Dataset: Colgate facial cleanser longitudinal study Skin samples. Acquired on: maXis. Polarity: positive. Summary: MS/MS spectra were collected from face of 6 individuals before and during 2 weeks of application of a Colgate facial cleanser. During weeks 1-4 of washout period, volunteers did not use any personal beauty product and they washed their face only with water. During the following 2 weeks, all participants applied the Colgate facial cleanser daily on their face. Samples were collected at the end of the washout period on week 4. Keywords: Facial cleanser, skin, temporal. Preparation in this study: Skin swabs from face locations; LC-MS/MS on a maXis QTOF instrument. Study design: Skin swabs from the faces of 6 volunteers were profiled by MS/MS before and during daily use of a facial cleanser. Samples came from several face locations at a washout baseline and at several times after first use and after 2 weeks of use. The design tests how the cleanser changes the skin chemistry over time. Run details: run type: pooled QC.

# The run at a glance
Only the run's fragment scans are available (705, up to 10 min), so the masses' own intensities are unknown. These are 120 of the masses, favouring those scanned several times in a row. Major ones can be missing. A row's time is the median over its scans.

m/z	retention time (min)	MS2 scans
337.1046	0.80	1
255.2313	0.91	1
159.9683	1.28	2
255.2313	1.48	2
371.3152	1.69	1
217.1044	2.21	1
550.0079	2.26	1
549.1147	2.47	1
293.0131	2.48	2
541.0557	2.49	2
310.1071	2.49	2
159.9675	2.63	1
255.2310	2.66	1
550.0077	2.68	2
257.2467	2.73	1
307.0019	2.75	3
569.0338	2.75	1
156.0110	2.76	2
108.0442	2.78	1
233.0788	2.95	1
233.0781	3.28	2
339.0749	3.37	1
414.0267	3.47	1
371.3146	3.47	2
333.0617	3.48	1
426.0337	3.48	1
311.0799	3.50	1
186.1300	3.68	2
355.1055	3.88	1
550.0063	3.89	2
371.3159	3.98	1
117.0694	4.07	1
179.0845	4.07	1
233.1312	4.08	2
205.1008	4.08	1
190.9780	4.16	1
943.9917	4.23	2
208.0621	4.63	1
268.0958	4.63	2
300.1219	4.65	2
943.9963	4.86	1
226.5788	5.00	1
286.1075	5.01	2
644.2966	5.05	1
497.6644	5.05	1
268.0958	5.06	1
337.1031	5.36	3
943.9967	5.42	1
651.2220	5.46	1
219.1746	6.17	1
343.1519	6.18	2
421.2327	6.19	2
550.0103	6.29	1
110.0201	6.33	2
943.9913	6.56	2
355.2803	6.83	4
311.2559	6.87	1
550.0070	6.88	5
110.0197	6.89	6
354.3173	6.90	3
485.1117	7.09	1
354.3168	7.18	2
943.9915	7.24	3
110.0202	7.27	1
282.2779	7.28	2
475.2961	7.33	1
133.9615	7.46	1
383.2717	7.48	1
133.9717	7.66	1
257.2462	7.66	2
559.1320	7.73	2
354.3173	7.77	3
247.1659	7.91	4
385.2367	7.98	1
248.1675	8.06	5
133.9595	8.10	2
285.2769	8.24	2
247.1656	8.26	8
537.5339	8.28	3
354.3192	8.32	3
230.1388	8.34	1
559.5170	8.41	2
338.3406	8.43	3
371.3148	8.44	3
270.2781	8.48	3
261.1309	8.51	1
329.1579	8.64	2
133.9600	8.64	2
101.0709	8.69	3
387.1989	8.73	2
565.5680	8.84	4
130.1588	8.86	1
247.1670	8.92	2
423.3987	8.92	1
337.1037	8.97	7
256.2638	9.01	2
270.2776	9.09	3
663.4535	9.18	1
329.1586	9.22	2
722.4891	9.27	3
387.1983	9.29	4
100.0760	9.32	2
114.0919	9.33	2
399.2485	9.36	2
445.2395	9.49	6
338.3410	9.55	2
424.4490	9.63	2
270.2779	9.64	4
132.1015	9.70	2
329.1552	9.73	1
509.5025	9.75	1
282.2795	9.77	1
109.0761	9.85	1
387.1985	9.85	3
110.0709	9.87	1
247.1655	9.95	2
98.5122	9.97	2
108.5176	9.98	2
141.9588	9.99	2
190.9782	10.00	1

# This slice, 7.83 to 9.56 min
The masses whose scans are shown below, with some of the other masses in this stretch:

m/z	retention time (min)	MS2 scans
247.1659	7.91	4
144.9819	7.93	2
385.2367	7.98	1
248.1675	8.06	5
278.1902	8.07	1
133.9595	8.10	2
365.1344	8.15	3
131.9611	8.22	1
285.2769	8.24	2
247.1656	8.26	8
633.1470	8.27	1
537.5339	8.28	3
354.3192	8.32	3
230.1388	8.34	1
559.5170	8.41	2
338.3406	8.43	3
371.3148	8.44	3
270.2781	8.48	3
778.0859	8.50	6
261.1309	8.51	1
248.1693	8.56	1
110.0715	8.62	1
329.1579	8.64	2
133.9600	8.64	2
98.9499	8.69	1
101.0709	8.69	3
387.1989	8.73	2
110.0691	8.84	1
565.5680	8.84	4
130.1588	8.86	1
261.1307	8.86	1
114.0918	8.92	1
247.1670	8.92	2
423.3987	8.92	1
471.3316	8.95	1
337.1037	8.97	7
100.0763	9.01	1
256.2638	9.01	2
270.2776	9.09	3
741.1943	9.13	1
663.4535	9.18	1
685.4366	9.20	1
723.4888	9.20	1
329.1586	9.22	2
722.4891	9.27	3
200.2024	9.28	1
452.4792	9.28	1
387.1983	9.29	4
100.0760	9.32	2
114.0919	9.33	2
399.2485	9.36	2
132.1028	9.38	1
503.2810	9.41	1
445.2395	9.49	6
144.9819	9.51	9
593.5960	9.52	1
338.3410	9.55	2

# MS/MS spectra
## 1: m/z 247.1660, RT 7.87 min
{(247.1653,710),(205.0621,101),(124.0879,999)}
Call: Ion formula C12H19N6+; adduct and structure open. A better scan would help confirm this. Confidence 0.96.
Annotated peaks: 124.0879 C6H10N3+; 247.1653 precursor

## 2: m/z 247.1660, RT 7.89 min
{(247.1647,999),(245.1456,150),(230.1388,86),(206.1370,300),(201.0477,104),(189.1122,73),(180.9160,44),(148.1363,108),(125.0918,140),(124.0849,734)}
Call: Ion formula C12H19N6+; adduct and structure open. A better scan would help confirm this. Some main peaks are unassigned, so the spectrum may be mixed.

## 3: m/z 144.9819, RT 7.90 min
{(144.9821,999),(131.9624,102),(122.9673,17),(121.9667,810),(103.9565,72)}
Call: Reads as inorganic or metal-containing ion. Confidence 0.80.

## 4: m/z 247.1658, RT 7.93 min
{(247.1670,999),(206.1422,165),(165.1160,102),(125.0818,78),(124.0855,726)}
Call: Best ion formula, uncertain: C12H19N6+. Confidence 0.74.
Annotated peaks: 124.0855 C6H10N3+; 125.0818 C5H9N4+; 247.1670 precursor

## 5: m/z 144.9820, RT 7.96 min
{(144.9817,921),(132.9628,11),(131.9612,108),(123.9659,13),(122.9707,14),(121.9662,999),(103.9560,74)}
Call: Reads as inorganic or metal-containing ion. Confidence 0.80.

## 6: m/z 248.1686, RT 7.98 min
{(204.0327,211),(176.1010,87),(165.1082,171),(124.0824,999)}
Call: Best ion formula, uncertain: C12H19N6+. What was isolated is the M+1 isotope of that ion.

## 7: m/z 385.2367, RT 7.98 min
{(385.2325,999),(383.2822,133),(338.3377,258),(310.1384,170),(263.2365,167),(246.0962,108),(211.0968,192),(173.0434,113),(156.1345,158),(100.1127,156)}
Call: Best ion formula, uncertain: C22H34NaO4+. This ion alone may not settle the call.

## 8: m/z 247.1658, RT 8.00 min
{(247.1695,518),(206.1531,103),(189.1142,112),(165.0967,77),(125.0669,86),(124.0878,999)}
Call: Possibly a dimer of the ion at 124.0878. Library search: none. No formula scored well.

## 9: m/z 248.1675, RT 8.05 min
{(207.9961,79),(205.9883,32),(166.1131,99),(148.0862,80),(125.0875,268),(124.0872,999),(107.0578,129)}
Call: Likely formula C12H18N6 ([M+H]+, ion C12H19N6+). What was isolated is the M+1 isotope of that ion. Confidence 0.77.

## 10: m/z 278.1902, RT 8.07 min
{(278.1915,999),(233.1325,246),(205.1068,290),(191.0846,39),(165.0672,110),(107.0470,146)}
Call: Ion formula C20H24N+; adduct and structure open.

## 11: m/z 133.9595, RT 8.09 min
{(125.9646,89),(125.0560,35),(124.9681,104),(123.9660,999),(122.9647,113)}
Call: Reads as inorganic or metal-containing ion. A better scan would help confirm this. Confidence 0.51.

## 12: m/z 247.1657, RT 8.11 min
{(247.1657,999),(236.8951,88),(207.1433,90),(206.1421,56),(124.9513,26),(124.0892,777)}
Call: Ion formula C12H19N6+; adduct and structure open. A better scan would help confirm this.

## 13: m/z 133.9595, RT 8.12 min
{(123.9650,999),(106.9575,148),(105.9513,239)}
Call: Reads as inorganic or metal-containing ion. A better scan would help confirm this. Confidence 0.55.

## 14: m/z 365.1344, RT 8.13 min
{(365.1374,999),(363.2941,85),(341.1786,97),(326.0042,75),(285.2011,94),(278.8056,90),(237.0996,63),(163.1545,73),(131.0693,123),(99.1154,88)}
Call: Best ion formula, uncertain: C20H22NaO5+. A better scan would help confirm this.

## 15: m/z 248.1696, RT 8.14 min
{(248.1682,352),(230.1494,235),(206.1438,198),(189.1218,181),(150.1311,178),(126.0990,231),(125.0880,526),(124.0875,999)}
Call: Best ion formula, uncertain: C12H19N6+. What was isolated is the M+1 isotope of that ion.

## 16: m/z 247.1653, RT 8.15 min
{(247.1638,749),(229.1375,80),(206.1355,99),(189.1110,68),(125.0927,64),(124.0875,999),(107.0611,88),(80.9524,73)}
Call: Possibly a dimer of the ion at 124.0875. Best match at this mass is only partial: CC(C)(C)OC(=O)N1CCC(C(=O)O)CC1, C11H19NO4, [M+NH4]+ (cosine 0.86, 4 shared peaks). Ranked ion formulas (unconfirmed): C11H23N2O4+, score 0.30.

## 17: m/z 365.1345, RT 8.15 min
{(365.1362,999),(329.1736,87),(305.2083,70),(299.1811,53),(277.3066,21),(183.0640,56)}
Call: Best ion formula, uncertain: C20H22NaO5+. A better scan would help confirm this.

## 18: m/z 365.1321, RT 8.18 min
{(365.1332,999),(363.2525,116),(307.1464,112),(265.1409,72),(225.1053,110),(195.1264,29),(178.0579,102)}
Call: Best ion formula, uncertain: C20H22NaO5+. A better scan would help confirm this.

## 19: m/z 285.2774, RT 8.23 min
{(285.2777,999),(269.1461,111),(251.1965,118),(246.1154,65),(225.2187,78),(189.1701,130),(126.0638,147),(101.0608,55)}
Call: Best ion formula, uncertain: C18H37O2+. A better scan would help confirm this.

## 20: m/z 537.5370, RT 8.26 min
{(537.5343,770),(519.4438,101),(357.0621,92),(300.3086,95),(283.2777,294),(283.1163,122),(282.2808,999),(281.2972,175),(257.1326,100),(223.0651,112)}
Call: Tentatively N-[2-(hexadecanoylamino)ethyl]hexadecanamide, CCCCCCCCCCCCCCCC(=O)NCCNC(=O)CCCCCCCCCCCCCCC or a related isomer (C34H68N2O2, [M+H]+). Confidence 0.63. Likely class: Fatty Acyls. A better scan would help confirm this.
Annotated peaks: 282.2808 C18H36NO+; 537.5343 precursor

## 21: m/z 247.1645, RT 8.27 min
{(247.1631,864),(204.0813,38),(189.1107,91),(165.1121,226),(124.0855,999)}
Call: Best ion formula, uncertain: C11H23N2O4+.

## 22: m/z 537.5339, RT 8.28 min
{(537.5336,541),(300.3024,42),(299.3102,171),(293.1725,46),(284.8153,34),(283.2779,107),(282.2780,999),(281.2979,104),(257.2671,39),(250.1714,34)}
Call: Tentatively N-[2-(hexadecanoylamino)ethyl]hexadecanamide, CCCCCCCCCCCCCCCC(=O)NCCNC(=O)CCCCCCCCCCCCCCC or a related isomer (C34H68N2O2, [M+H]+). Confidence 0.63. Likely class: Fatty Acyls. A better scan would help confirm this.
Annotated peaks: 282.2780 C18H36NO+; 537.5336 precursor

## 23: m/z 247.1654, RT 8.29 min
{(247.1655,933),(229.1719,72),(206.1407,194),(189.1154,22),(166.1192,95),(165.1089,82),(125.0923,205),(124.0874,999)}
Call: Ion formula C12H19N6+; adduct and structure open. A better scan would help confirm this. Confidence 0.96.
Annotated peaks: 124.0874 C6H10N3+; 206.1407 C10H16N5+ (loss of C2H3N); 247.1655 precursor

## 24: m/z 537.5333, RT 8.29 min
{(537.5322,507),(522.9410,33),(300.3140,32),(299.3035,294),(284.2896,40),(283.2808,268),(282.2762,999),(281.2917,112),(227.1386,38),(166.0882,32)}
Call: Ion formula C34H69N2O2+; adduct and structure open. A better scan would help confirm this. Some main peaks are unassigned, so the spectrum may be mixed.

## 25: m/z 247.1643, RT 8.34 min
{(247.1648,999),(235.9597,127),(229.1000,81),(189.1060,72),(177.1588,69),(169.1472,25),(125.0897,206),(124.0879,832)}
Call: Ion formula C12H19N6+; adduct and structure open. A better scan would help confirm this. Confidence 0.90.
Annotated peaks: 124.0879 C6H10N3+; 247.1648 precursor

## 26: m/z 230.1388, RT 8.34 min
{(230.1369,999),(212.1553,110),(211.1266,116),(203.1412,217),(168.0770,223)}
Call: Best ion formula, uncertain: C11H20NO4+.

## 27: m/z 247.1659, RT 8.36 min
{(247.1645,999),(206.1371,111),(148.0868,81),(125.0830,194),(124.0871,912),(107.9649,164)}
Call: Ion formula C12H19N6+; adduct and structure open. A better scan would help confirm this. Confidence 0.94.
Annotated peaks: 124.0871 C6H10N3+; 125.0830 C5H9N4+; 148.0868 C8H10N3+ (loss of C4H9N3); 247.1645 precursor

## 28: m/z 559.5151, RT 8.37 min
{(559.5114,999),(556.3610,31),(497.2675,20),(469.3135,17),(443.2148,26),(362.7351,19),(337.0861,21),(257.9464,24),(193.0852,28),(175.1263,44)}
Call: Best ion formula, uncertain: C34H68N2NaO2+. This ion alone may not settle the call.

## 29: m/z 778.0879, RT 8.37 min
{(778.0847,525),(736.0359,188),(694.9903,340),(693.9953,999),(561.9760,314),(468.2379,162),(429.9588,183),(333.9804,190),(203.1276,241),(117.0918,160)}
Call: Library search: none. No formula scored well. Small ions: 117.0918 C6H13O2+.

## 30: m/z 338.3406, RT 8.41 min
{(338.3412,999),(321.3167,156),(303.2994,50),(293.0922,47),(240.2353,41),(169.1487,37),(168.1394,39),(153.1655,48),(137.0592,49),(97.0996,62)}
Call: Likely formula C22H43NO ([M+H]+, ion C22H44NO+).

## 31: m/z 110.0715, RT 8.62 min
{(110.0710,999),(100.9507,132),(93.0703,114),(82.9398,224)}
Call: Best ion formula, uncertain: C5H8N3+.

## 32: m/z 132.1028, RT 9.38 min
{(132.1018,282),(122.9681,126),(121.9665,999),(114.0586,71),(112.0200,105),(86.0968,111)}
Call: Best ion formula, uncertain: C6H14NO2+. A better scan would help confirm this. Some main peaks are unassigned, so the spectrum may be mixed.

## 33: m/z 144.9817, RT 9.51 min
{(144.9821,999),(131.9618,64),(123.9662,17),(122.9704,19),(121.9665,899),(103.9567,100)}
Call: Best ion formula, uncertain: C5H2N2NaS+. A better scan would help confirm this. Some main peaks are unassigned, so the spectrum may be mixed.

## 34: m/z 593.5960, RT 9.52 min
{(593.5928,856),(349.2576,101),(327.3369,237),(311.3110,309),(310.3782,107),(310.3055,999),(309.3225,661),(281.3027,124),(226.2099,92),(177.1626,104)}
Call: Best ion formula, uncertain: C38H77N2O2+. Some main peaks are unassigned, so the spectrum may be mixed.

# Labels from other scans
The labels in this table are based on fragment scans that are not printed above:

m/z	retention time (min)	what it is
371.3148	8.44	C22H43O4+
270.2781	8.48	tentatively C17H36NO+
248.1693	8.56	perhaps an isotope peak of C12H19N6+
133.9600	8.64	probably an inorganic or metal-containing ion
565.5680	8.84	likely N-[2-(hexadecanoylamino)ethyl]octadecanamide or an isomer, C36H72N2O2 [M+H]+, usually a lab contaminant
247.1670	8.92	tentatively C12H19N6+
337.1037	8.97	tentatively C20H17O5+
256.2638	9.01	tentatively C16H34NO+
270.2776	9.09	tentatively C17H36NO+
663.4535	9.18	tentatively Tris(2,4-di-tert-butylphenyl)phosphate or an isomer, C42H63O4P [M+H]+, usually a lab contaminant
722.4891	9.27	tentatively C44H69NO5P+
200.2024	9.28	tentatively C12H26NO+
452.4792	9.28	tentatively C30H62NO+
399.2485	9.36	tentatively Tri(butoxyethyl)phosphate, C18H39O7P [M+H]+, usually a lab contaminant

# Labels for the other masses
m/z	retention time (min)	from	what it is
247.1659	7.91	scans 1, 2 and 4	probably C12H19N6+
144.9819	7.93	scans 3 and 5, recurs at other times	probably an inorganic or metal-containing ion (perhaps background, or a peak's tail)
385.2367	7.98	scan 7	tentatively C22H34NaO4+
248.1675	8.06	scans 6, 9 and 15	perhaps an isotope peak of C12H19N6+
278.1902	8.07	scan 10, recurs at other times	probably C20H24N+ (perhaps background, or a peak's tail)
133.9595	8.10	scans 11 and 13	probably an inorganic or metal-containing ion
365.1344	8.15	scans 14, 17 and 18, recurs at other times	tentatively C20H22NaO5+ (perhaps background, or a peak's tail)
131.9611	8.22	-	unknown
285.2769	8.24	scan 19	tentatively C18H37O2+
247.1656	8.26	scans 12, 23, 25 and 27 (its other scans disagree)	probably C12H19N6+
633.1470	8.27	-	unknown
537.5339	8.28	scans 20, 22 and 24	tentatively N-[2-(hexadecanoylamino)ethyl]hexadecanamide or an isomer, C34H68N2O2 [M+H]+, usually a lab contaminant
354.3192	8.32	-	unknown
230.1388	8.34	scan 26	tentatively C11H20NO4+
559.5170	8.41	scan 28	tentatively C34H68N2NaO2+
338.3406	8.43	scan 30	probably C22H43NO [M+H]+
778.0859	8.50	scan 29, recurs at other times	unknown (perhaps background, or a peak's tail)
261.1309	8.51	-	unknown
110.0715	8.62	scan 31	tentatively C5H8N3+
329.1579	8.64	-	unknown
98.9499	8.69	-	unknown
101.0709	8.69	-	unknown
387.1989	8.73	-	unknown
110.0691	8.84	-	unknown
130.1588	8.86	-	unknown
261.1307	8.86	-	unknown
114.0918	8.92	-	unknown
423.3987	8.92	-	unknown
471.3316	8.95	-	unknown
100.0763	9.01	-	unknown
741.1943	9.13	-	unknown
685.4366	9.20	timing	probably [M+Na]+ of the molecule that gives 663.4535 (tentatively Tris(2,4-di-tert-butylphenyl)phosphate or an isomer), usually a lab contaminant
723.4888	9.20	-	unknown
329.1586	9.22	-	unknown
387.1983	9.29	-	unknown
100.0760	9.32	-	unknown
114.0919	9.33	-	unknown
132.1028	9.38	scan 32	tentatively C6H14NO2+ (the spectrum may be mixed)
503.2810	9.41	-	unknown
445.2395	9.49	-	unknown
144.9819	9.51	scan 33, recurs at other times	tentatively C5H2N2NaS+ (the spectrum may be mixed) (perhaps background, or a peak's tail)
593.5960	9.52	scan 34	tentatively C38H77N2O2+ (the spectrum may be mixed)
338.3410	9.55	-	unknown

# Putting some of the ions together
- At 9.18 min, 2 masses probably come from one molecule, tentatively Tris(2,4-di-tert-butylphenyl)phosphate or an isomer (C42H63O4P), usually a lab contaminant: 663.4535 [M+H]+ and 685.4366 [M+Na]+.